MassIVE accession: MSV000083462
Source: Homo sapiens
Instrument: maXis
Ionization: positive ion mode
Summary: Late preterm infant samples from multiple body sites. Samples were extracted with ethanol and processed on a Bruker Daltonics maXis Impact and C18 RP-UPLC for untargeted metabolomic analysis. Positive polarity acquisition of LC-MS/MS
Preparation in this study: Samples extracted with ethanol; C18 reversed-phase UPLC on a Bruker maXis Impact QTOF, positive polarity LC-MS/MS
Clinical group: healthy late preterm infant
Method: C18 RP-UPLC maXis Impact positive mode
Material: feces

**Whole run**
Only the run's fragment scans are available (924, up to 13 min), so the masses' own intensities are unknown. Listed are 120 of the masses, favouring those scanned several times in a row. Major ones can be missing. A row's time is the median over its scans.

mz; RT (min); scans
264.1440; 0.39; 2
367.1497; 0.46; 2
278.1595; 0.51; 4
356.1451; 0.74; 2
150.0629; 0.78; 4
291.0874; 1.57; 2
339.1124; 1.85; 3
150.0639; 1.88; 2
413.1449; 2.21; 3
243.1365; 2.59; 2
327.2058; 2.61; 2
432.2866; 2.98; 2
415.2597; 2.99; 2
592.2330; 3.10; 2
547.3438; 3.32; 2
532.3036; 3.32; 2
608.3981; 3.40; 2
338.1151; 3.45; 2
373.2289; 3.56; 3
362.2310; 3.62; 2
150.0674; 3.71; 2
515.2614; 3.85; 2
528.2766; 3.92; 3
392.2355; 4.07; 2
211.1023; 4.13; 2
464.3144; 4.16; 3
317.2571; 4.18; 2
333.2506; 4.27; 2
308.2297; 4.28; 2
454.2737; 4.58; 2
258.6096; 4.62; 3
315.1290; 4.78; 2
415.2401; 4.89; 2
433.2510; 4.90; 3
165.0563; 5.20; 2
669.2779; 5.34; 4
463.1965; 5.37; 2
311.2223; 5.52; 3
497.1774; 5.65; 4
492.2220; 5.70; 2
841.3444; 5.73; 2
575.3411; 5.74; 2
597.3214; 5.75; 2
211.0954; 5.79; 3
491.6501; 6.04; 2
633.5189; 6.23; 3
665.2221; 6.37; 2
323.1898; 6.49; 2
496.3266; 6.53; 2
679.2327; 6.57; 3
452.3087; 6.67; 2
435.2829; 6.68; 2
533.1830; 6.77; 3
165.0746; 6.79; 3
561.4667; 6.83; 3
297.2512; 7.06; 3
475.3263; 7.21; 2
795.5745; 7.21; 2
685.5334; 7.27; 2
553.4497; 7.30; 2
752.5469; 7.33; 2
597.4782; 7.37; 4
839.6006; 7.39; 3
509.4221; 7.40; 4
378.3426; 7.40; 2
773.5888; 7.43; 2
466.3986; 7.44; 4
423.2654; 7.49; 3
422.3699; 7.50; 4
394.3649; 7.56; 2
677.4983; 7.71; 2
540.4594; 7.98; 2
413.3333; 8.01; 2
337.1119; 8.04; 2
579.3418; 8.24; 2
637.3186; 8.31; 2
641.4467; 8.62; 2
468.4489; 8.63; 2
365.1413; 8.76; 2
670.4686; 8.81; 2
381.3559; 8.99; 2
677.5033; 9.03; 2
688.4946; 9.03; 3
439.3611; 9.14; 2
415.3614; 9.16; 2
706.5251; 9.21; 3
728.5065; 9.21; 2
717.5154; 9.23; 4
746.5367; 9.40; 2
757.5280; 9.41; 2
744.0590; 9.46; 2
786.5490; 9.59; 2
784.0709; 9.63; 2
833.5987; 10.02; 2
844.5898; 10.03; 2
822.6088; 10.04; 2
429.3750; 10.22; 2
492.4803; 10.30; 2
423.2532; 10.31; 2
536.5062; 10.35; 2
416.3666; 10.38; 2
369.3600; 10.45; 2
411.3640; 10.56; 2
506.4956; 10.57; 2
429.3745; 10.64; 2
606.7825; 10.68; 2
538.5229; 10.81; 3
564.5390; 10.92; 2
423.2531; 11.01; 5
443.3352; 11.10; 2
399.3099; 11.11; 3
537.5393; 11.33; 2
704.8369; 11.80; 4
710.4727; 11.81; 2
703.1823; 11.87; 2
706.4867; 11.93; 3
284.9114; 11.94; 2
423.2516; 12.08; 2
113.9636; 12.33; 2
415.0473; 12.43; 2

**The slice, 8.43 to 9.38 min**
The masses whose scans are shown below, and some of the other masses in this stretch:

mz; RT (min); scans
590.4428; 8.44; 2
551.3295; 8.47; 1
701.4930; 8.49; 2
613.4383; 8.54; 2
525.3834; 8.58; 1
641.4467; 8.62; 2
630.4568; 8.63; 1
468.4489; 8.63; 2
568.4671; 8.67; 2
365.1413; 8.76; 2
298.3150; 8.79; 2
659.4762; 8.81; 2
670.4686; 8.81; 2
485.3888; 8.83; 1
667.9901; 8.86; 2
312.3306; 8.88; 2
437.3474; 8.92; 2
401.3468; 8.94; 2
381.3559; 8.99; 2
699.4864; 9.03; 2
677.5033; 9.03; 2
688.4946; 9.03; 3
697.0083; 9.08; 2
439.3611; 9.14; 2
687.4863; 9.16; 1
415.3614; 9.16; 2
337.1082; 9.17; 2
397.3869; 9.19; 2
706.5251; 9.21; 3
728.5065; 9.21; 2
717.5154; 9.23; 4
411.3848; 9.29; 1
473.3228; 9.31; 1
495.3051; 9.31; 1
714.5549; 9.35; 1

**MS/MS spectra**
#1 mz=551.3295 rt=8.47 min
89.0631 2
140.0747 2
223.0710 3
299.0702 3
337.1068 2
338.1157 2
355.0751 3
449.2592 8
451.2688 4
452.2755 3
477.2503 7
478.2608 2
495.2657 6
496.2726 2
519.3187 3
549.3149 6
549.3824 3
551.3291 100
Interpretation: Ion C33H44FN2O4+, likely [M+H]+ of C33H43FN2O4; structure open. This scan alone may not settle the call.
Fragment ions:
  m/z 223.0710 C10H11N2O4+
  m/z 452.2755 C32H35FN+
  m/z 477.2503 C30H34FO4+
  m/z 495.2657 C29H36FN2O4+
  m/z 519.3187 C32H43N2O4+
  m/z 551.3291 C33H44FN2O4+ precursor
Possible structures for C33H43FN2O4 [M+H]+ (probability):
  Cc1nc2c(cc(C3CCC(C)(C)CC3)n2C)c(-c2cc(F)c3c(c2C)CCCO3)c1C(OC(C)(C)C)C(=O)O: 0.27
  not listed: 0.73

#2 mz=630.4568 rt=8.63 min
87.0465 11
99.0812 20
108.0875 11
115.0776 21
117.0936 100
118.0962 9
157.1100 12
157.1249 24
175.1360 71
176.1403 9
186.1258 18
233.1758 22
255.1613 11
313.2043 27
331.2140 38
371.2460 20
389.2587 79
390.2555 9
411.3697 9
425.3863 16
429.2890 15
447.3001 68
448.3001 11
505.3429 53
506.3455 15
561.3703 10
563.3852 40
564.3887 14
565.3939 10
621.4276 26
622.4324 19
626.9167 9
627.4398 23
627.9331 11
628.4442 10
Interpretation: Tentative composition C32H65NNaO9+. This ion alone may not settle the call.
Fragment ions:
  m/z 99.0812 C6H11O+
  m/z 115.0776 C6H11O2+
  m/z 233.1758 C12H25O4+
  m/z 255.1613 C14H23O4+
  m/z 313.2043 C17H29O5+
  m/z 371.2460 C18H36NaO6+
  m/z 389.2587 C20H37O7+
  m/z 447.3001 C23H43O8+
  m/z 505.3429 C26H49O9+

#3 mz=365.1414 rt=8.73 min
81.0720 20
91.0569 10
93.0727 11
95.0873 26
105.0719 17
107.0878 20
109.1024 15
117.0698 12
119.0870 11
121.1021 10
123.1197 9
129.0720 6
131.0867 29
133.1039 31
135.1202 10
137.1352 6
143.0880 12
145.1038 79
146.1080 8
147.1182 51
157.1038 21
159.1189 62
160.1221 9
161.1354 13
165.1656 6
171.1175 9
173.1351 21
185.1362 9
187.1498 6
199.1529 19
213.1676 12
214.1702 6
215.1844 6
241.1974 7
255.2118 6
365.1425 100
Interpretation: Tentative composition C22H21O5+.
Fragment ions:
  m/z 81.0720 C6H9+
  m/z 95.0873 C7H11+
  m/z 105.0719 C8H9+
  m/z 107.0878 C8H11+
  m/z 109.1024 C8H13+
  m/z 117.0698 C9H9+
  m/z 119.0870 C9H11+
  m/z 121.1021 C9H13+
  m/z 129.0720 C10H9+
  m/z 131.0867 C10H11+
  m/z 147.1182 C11H15+
  m/z 159.1189 C12H15+
  m/z 171.1175 C13H15+
  m/z 365.1425 C22H21O5+ precursor

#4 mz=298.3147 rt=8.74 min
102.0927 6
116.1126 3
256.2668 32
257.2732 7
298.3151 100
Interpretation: [M+H]+ of C19H39NO; a weak lead is 3-methylbutan-1-amine tetradecanoyl chloride, CCCCCCCCCCCCCC(=O)NCCC(C)C or something close to it. This scan alone may not settle the call.
Fragment ions:
  m/z 102.0927 C5H12NO+
  m/z 256.2668 C16H34NO+

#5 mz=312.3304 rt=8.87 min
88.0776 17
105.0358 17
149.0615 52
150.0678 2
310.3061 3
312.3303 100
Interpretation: Tentative composition C20H42NO+. This scan alone may not settle the call.

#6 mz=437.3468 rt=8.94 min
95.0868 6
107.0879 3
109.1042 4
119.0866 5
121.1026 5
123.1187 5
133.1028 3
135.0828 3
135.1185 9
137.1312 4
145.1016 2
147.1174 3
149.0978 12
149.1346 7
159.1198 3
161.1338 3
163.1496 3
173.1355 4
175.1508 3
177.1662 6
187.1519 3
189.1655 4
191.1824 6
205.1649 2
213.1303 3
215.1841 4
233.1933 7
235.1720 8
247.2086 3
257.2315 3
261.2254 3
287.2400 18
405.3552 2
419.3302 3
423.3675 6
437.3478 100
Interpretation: Tentative composition C30H45O2+. This scan alone may not settle the call.
Fragment ions:
  m/z 95.0868 C7H11+
  m/z 119.0866 C9H11+
  m/z 121.1026 C9H13+
  m/z 123.1187 C9H15+
  m/z 133.1028 C10H13+
  m/z 135.0828 C9H11O+
  m/z 135.1185 C10H15+
  m/z 137.1312 C10H17+
  m/z 145.1016 C11H13+
  m/z 147.1174 C11H15+
  m/z 149.0978 C10H13O+
  m/z 149.1346 C11H17+
  m/z 161.1338 C12H17+
  m/z 163.1496 C12H19+
  m/z 175.1508 C13H19+
  m/z 177.1662 C13H21+
  m/z 189.1655 C14H21+
  m/z 213.1303 C15H17O+
  m/z 233.1933 C16H25O+
  m/z 235.1720 C15H23O2+
  m/z 247.2086 C17H27O+
  m/z 287.2400 C20H31O+
  m/z 419.3302 C30H43O+
  m/z 437.3478 C30H45O2+ precursor
Possible structures for C30H44O2 [M+H]+ (probability):
  CC1CCC2(C)CCC3(C)C(=CC(=O)C4C5(C)C=CC(=O)C(C)(C)C5CCC43C)C2C1C (in silico): 0.08
  CC1(C)CCC2(C)CCC3(C)C(=CC(=O)C4C5(C)C=CC(=O)C(C)(C)C5CCC43C)C2C1 (in silico): 0.07
  not listed: 0.85

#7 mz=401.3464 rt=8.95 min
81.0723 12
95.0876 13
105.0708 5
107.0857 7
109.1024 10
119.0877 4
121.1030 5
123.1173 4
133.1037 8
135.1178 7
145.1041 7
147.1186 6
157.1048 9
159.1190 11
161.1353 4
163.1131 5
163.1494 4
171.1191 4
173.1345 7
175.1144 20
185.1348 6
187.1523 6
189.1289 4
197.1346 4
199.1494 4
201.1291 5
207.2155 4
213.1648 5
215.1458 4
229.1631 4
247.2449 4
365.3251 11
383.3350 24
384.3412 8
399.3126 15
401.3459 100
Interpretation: Ion C27H45O2+, likely [M+H]+ of C27H44O2; structure open. This scan alone may not settle the call.
Fragment ions:
  m/z 95.0876 C7H11+
  m/z 105.0708 C8H9+
  m/z 107.0857 C8H11+
  m/z 109.1024 C8H13+
  m/z 119.0877 C9H11+
  m/z 121.1030 C9H13+
  m/z 123.1173 C9H15+
  m/z 135.1178 C10H15+
  m/z 147.1186 C11H15+
  m/z 159.1190 C12H15+
  m/z 163.1131 C11H15O+
  m/z 163.1494 C12H19+
  m/z 171.1191 C13H15+
  m/z 173.1345 C13H17+
  m/z 175.1144 C12H15O+
  m/z 185.1348 C14H17+
  m/z 189.1289 C13H17O+
  m/z 197.1346 C15H17+
  m/z 199.1494 C15H19+
  m/z 201.1291 C14H17O+
  m/z 213.1648 C16H21+
  m/z 215.1458 C15H19O+
  m/z 247.2449 C18H31+
  m/z 365.3251 C27H41+
  m/z 383.3350 C27H43O+
  m/z 401.3459 C27H45O2+ precursor
Possible structures for C27H44O2 [M+H]+ (probability):
  7-Oxocholesterol, CC(C)CCCC(C)C1CCC2C3C(=O)C=C4CC(O)CCC4(C)C3CCC12C: 0.34
  CC(C)CCCC(C)C1CCC2C3C(=O)C=C4CCCC(O)C4(C)C3CCC12C: 0.06
  alfacalcidol, C=C1C(=CC=C2CCCC3(C)C2CCC3C(C)CCCC(C)C)CC(O)CC1O: 0.06
  CCCCCCCCC1CCC2C3C(=O)C=C4CC(O)CCC4(C)C3CCC12C: 0.05
  not listed: 0.49

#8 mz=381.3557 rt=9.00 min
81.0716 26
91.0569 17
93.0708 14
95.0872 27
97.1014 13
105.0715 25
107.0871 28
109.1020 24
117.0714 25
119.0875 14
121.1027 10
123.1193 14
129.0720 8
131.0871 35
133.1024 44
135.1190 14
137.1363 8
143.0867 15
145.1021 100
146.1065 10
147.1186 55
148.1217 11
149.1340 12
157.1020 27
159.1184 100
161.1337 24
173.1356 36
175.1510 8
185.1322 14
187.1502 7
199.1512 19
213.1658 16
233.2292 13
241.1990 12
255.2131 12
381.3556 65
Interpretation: Ion C28H45+, likely [M+H-2H2O]+ of C28H48O2; structure open.
Fragment ions:
  m/z 81.0716 C6H9+
  m/z 93.0708 C7H9+
  m/z 95.0872 C7H11+
  m/z 97.1014 C7H13+
  m/z 105.0715 C8H9+
  m/z 107.0871 C8H11+
  m/z 109.1020 C8H13+
  m/z 117.0714 C9H9+
  m/z 119.0875 C9H11+
  m/z 121.1027 C9H13+
  m/z 129.0720 C10H9+
  m/z 131.0871 C10H11+
  m/z 133.1024 C10H13+
  m/z 135.1190 C10H15+
  m/z 143.0867 C11H11+
  m/z 145.1021 C11H13+
  m/z 147.1186 C11H15+
  m/z 149.1340 C11H17+
  m/z 157.1020 C12H13+
  m/z 159.1184 C12H15+
  m/z 161.1337 C12H17+
  m/z 185.1322 C14H17+
  m/z 187.1502 C14H19+
  m/z 213.1658 C16H21+
  m/z 233.2292 C17H29+
  m/z 255.2131 C19H27+
  m/z 381.3556 C28H45+ precursor

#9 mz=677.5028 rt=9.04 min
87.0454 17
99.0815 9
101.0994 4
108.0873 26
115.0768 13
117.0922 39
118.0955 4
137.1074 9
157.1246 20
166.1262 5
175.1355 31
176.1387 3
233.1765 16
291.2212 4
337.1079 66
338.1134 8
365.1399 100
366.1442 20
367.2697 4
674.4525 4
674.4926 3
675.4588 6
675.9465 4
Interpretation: Tentative composition C37H70N2NaO7+. This scan alone may not settle the call.

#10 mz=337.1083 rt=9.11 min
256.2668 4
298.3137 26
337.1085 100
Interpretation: Tentative composition C18H18NaO5+. This scan alone may not settle the call.

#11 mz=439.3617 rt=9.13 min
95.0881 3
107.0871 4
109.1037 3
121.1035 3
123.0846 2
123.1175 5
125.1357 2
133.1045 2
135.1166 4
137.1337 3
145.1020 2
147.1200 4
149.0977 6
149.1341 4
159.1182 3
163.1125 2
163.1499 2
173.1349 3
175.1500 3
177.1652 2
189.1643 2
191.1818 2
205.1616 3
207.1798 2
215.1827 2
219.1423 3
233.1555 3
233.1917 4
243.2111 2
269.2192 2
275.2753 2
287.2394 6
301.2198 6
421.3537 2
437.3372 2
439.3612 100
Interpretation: Ion C30H47O2+, likely [M+H]+ of C30H46O2; structure open. Class: Prenol lipids.
Fragment ions:
  m/z 107.0871 C8H11+
  m/z 121.1035 C9H13+
  m/z 123.1175 C9H15+
  m/z 135.1166 C10H15+
  m/z 137.1337 C10H17+
  m/z 145.1020 C11H13+
  m/z 149.0977 C10H13O+
  m/z 149.1341 C11H17+
  m/z 159.1182 C12H15+
  m/z 163.1125 C11H15O+
  m/z 163.1499 C12H19+
  m/z 173.1349 C13H17+
  m/z 175.1500 C13H19+
  m/z 177.1652 C13H21+
  m/z 189.1643 C14H21+
  m/z 191.1818 C14H23+
  m/z 205.1616 C14H21O+
  m/z 215.1827 C16H23+
  m/z 233.1555 C15H21O2+
  m/z 233.1917 C16H25O+
  m/z 243.2111 C18H27+
  m/z 275.2753 C20H35+
  m/z 287.2394 C20H31O+
  m/z 301.2198 C20H29O2+
  m/z 439.3612 C30H47O2+ precursor

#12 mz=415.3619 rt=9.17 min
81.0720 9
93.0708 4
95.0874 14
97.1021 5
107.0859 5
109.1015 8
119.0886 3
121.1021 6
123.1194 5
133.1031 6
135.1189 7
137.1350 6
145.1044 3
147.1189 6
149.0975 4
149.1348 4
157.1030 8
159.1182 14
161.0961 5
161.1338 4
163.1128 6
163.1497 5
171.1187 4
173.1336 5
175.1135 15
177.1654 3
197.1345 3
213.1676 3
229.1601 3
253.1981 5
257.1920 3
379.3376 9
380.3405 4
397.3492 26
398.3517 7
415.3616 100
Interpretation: Ion C28H47O2+, likely [M+H]+ of C28H46O2; structure open. This scan alone may not settle the call.
Fragment ions:
  m/z 81.0720 C6H9+
  m/z 93.0708 C7H9+
  m/z 95.0874 C7H11+
  m/z 97.1021 C7H13+
  m/z 107.0859 C8H11+
  m/z 109.1015 C8H13+
  m/z 121.1021 C9H13+
  m/z 133.1031 C10H13+
  m/z 135.1189 C10H15+
  m/z 147.1189 C11H15+
  m/z 149.0975 C10H13O+
  m/z 149.1348 C11H17+
  m/z 157.1030 C12H13+
  m/z 159.1182 C12H15+
  m/z 161.0961 C11H13O+
  m/z 161.1338 C12H17+
  m/z 163.1128 C11H15O+
  m/z 163.1497 C12H19+
  m/z 171.1187 C13H15+
  m/z 173.1336 C13H17+
  m/z 175.1135 C12H15O+
  m/z 177.1654 C13H21+
  m/z 197.1345 C15H17+
  m/z 229.1601 C16H21O+
  m/z 257.1920 C18H25O+
  m/z 379.3376 C28H43+
  m/z 397.3492 C28H45O+
  m/z 415.3616 C28H47O2+ precursor
Possible structures for C28H46O2 [M+H]+ (probability):
  CC(C)C(C)CCC(C)C1CCC2C3C(C=O)=C4CC(O)CCC4(C)C3CCC12C: 0.16
  CCC(CCCC1CCC2C3C(=O)C=C4CC(O)CCC4(C)C3CCC12C)C(C)C: 0.09
  CC(CCCC(C)(C)C)C1CCC2C3C(=O)C=C4CC(O)CCC4(C)C3CCC12C: 0.07
  7-Ketocampesterol, CC(C)C(C)CCC(C)C1CCC2C3C(=O)C=C4CC(O)CCC4(C)C3CCC12C: 0.06
  C=C1C(O)CC(=CC=C2CCCC3(C)C2CCC3C(C)CCCC(C)(C)C)CC1O: 0.04
  not listed: 0.58

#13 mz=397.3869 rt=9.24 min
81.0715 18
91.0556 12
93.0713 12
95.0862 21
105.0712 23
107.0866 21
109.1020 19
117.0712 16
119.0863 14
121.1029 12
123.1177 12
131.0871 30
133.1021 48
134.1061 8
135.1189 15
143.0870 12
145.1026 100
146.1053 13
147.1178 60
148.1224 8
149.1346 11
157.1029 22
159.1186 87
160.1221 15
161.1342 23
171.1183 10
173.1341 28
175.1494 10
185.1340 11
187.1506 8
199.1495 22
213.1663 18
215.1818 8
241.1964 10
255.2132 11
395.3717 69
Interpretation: Tentative composition C29H49+. This scan alone may not settle the call.
Fragment ions:
  m/z 81.0715 C6H9+
  m/z 91.0556 C7H7+
  m/z 93.0713 C7H9+
  m/z 95.0862 C7H11+
  m/z 105.0712 C8H9+
  m/z 107.0866 C8H11+
  m/z 109.1020 C8H13+
  m/z 117.0712 C9H9+
  m/z 119.0863 C9H11+
  m/z 121.1029 C9H13+
  m/z 123.1177 C9H15+
  m/z 131.0871 C10H11+
  m/z 133.1021 C10H13+
  m/z 135.1189 C10H15+
  m/z 143.0870 C11H11+
  m/z 145.1026 C11H13+
  m/z 147.1178 C11H15+
  m/z 149.1346 C11H17+
  m/z 157.1029 C12H13+
  m/z 159.1186 C12H15+
  m/z 161.1342 C12H17+
  m/z 171.1183 C13H15+
  m/z 173.1341 C13H17+
  m/z 175.1494 C13H19+
  m/z 185.1340 C14H17+
  m/z 187.1506 C14H19+
  m/z 199.1495 C15H19+
  m/z 213.1663 C16H21+
  m/z 215.1818 C16H23+
  m/z 241.1964 C18H25+
  m/z 255.2132 C19H27+

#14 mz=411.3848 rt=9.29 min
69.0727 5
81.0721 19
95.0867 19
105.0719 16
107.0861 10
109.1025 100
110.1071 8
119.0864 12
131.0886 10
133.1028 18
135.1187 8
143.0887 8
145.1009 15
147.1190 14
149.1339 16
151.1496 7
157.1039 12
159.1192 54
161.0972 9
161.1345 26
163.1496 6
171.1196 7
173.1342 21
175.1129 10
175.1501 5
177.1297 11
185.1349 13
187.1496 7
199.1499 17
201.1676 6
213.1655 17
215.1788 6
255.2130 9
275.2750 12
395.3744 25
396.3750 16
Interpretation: Ion C26H51O3+, likely [M+H]+ of C26H50O3; structure open. This scan alone may not settle the call.
Fragment ions:
  m/z 95.0867 C7H11+
  m/z 105.0719 C8H9+
  m/z 107.0861 C8H11+
  m/z 109.1025 C8H13+
  m/z 119.0864 C9H11+
  m/z 133.1028 C10H13+
  m/z 135.1187 C10H15+
  m/z 145.1009 C11H13+
  m/z 147.1190 C11H15+
  m/z 149.1339 C11H17+
  m/z 151.1496 C11H19+
  m/z 159.1192 C12H15+
  m/z 161.1345 C12H17+
  m/z 163.1496 C12H19+
  m/z 173.1342 C13H17+
  m/z 175.1501 C13H19+
  m/z 177.1297 C12H17O+
  m/z 187.1496 C14H19+
  m/z 215.1788 C16H23+

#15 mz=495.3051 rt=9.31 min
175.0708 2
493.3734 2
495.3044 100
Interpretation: Composition C29H45NaO3P+; not identified further. This ion alone may not settle the call.

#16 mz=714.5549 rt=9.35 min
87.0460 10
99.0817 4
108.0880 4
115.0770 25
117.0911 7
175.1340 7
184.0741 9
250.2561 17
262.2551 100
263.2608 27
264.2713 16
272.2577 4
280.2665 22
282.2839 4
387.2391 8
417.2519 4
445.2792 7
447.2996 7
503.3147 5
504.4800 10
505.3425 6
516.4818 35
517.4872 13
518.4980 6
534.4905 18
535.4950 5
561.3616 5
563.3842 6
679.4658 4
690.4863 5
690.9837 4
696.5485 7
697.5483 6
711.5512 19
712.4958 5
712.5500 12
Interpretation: Tentatively the lipid HexCer 34:2;O3 (C40H75NO9, [M+H]+).
Fragment ions:
  m/z 87.0460 C4H7O2+
  m/z 115.0770 C6H11O2+
  m/z 117.0911 C6H13O2+
  m/z 175.1340 C9H19O3+
  m/z 250.2561 C17H32N+
  m/z 262.2551 C18H32N+
  m/z 264.2713 C18H34N+
  m/z 280.2665 C18H34NO+
  m/z 387.2391 C20H35O7+
  m/z 445.2792 C23H41O8+
  m/z 447.2996 C23H43O8+
  m/z 504.4800 C33H62NO2+
  m/z 505.3425 C26H49O9+
  m/z 516.4818 C34H62NO2+
  m/z 518.4980 C34H64NO2+
  m/z 534.4905 C34H64NO3+
  m/z 696.5485 C40H74NO8+

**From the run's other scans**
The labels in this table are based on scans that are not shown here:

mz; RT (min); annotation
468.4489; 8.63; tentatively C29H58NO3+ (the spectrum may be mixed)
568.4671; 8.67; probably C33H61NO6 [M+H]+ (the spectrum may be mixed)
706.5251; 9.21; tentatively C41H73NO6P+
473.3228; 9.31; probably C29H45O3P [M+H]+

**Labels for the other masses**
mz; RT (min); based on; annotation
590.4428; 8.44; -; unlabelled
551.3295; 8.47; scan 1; probably C33H43FN2O4 [M+H]+
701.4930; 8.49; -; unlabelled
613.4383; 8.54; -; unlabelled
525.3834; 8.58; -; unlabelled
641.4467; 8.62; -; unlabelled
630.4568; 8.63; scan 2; tentatively C32H65NNaO9+
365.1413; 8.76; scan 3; tentatively C22H21O5+
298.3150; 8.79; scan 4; tentatively 3-methylbutan-1-amine tetradecanoyl chloride or an isomer, C19H39NO [M+H]+
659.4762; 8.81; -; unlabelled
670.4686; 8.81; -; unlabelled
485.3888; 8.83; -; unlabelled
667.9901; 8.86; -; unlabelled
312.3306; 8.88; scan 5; tentatively C20H42NO+
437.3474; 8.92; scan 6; tentatively C30H45O2+
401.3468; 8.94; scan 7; probably C27H44O2 [M+H]+
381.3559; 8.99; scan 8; probably C28H48O2 [M+H-2H2O]+
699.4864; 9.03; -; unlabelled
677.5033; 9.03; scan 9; tentatively C37H70N2NaO7+
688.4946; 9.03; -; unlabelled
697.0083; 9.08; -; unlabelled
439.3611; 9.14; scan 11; probably C30H46O2 [M+H]+
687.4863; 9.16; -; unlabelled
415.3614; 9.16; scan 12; probably C28H46O2 [M+H]+
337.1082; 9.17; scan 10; tentatively C18H18NaO5+
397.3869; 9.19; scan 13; tentatively C29H49+
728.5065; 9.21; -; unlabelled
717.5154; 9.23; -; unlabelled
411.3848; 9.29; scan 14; probably C26H50O3 [M+H]+
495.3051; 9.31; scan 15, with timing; probably [M+Na]+ of the molecule that gives 473.3228 (C29H45O3P)
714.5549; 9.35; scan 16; tentatively HexCer 34:2;O3, C40H75NO9 [M+H]+

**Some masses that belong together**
- At 9.31 min, 2 masses probably come from one molecule, C29H45O3P: 473.3228 [M+H]+ and 495.3051 [M+Na]+.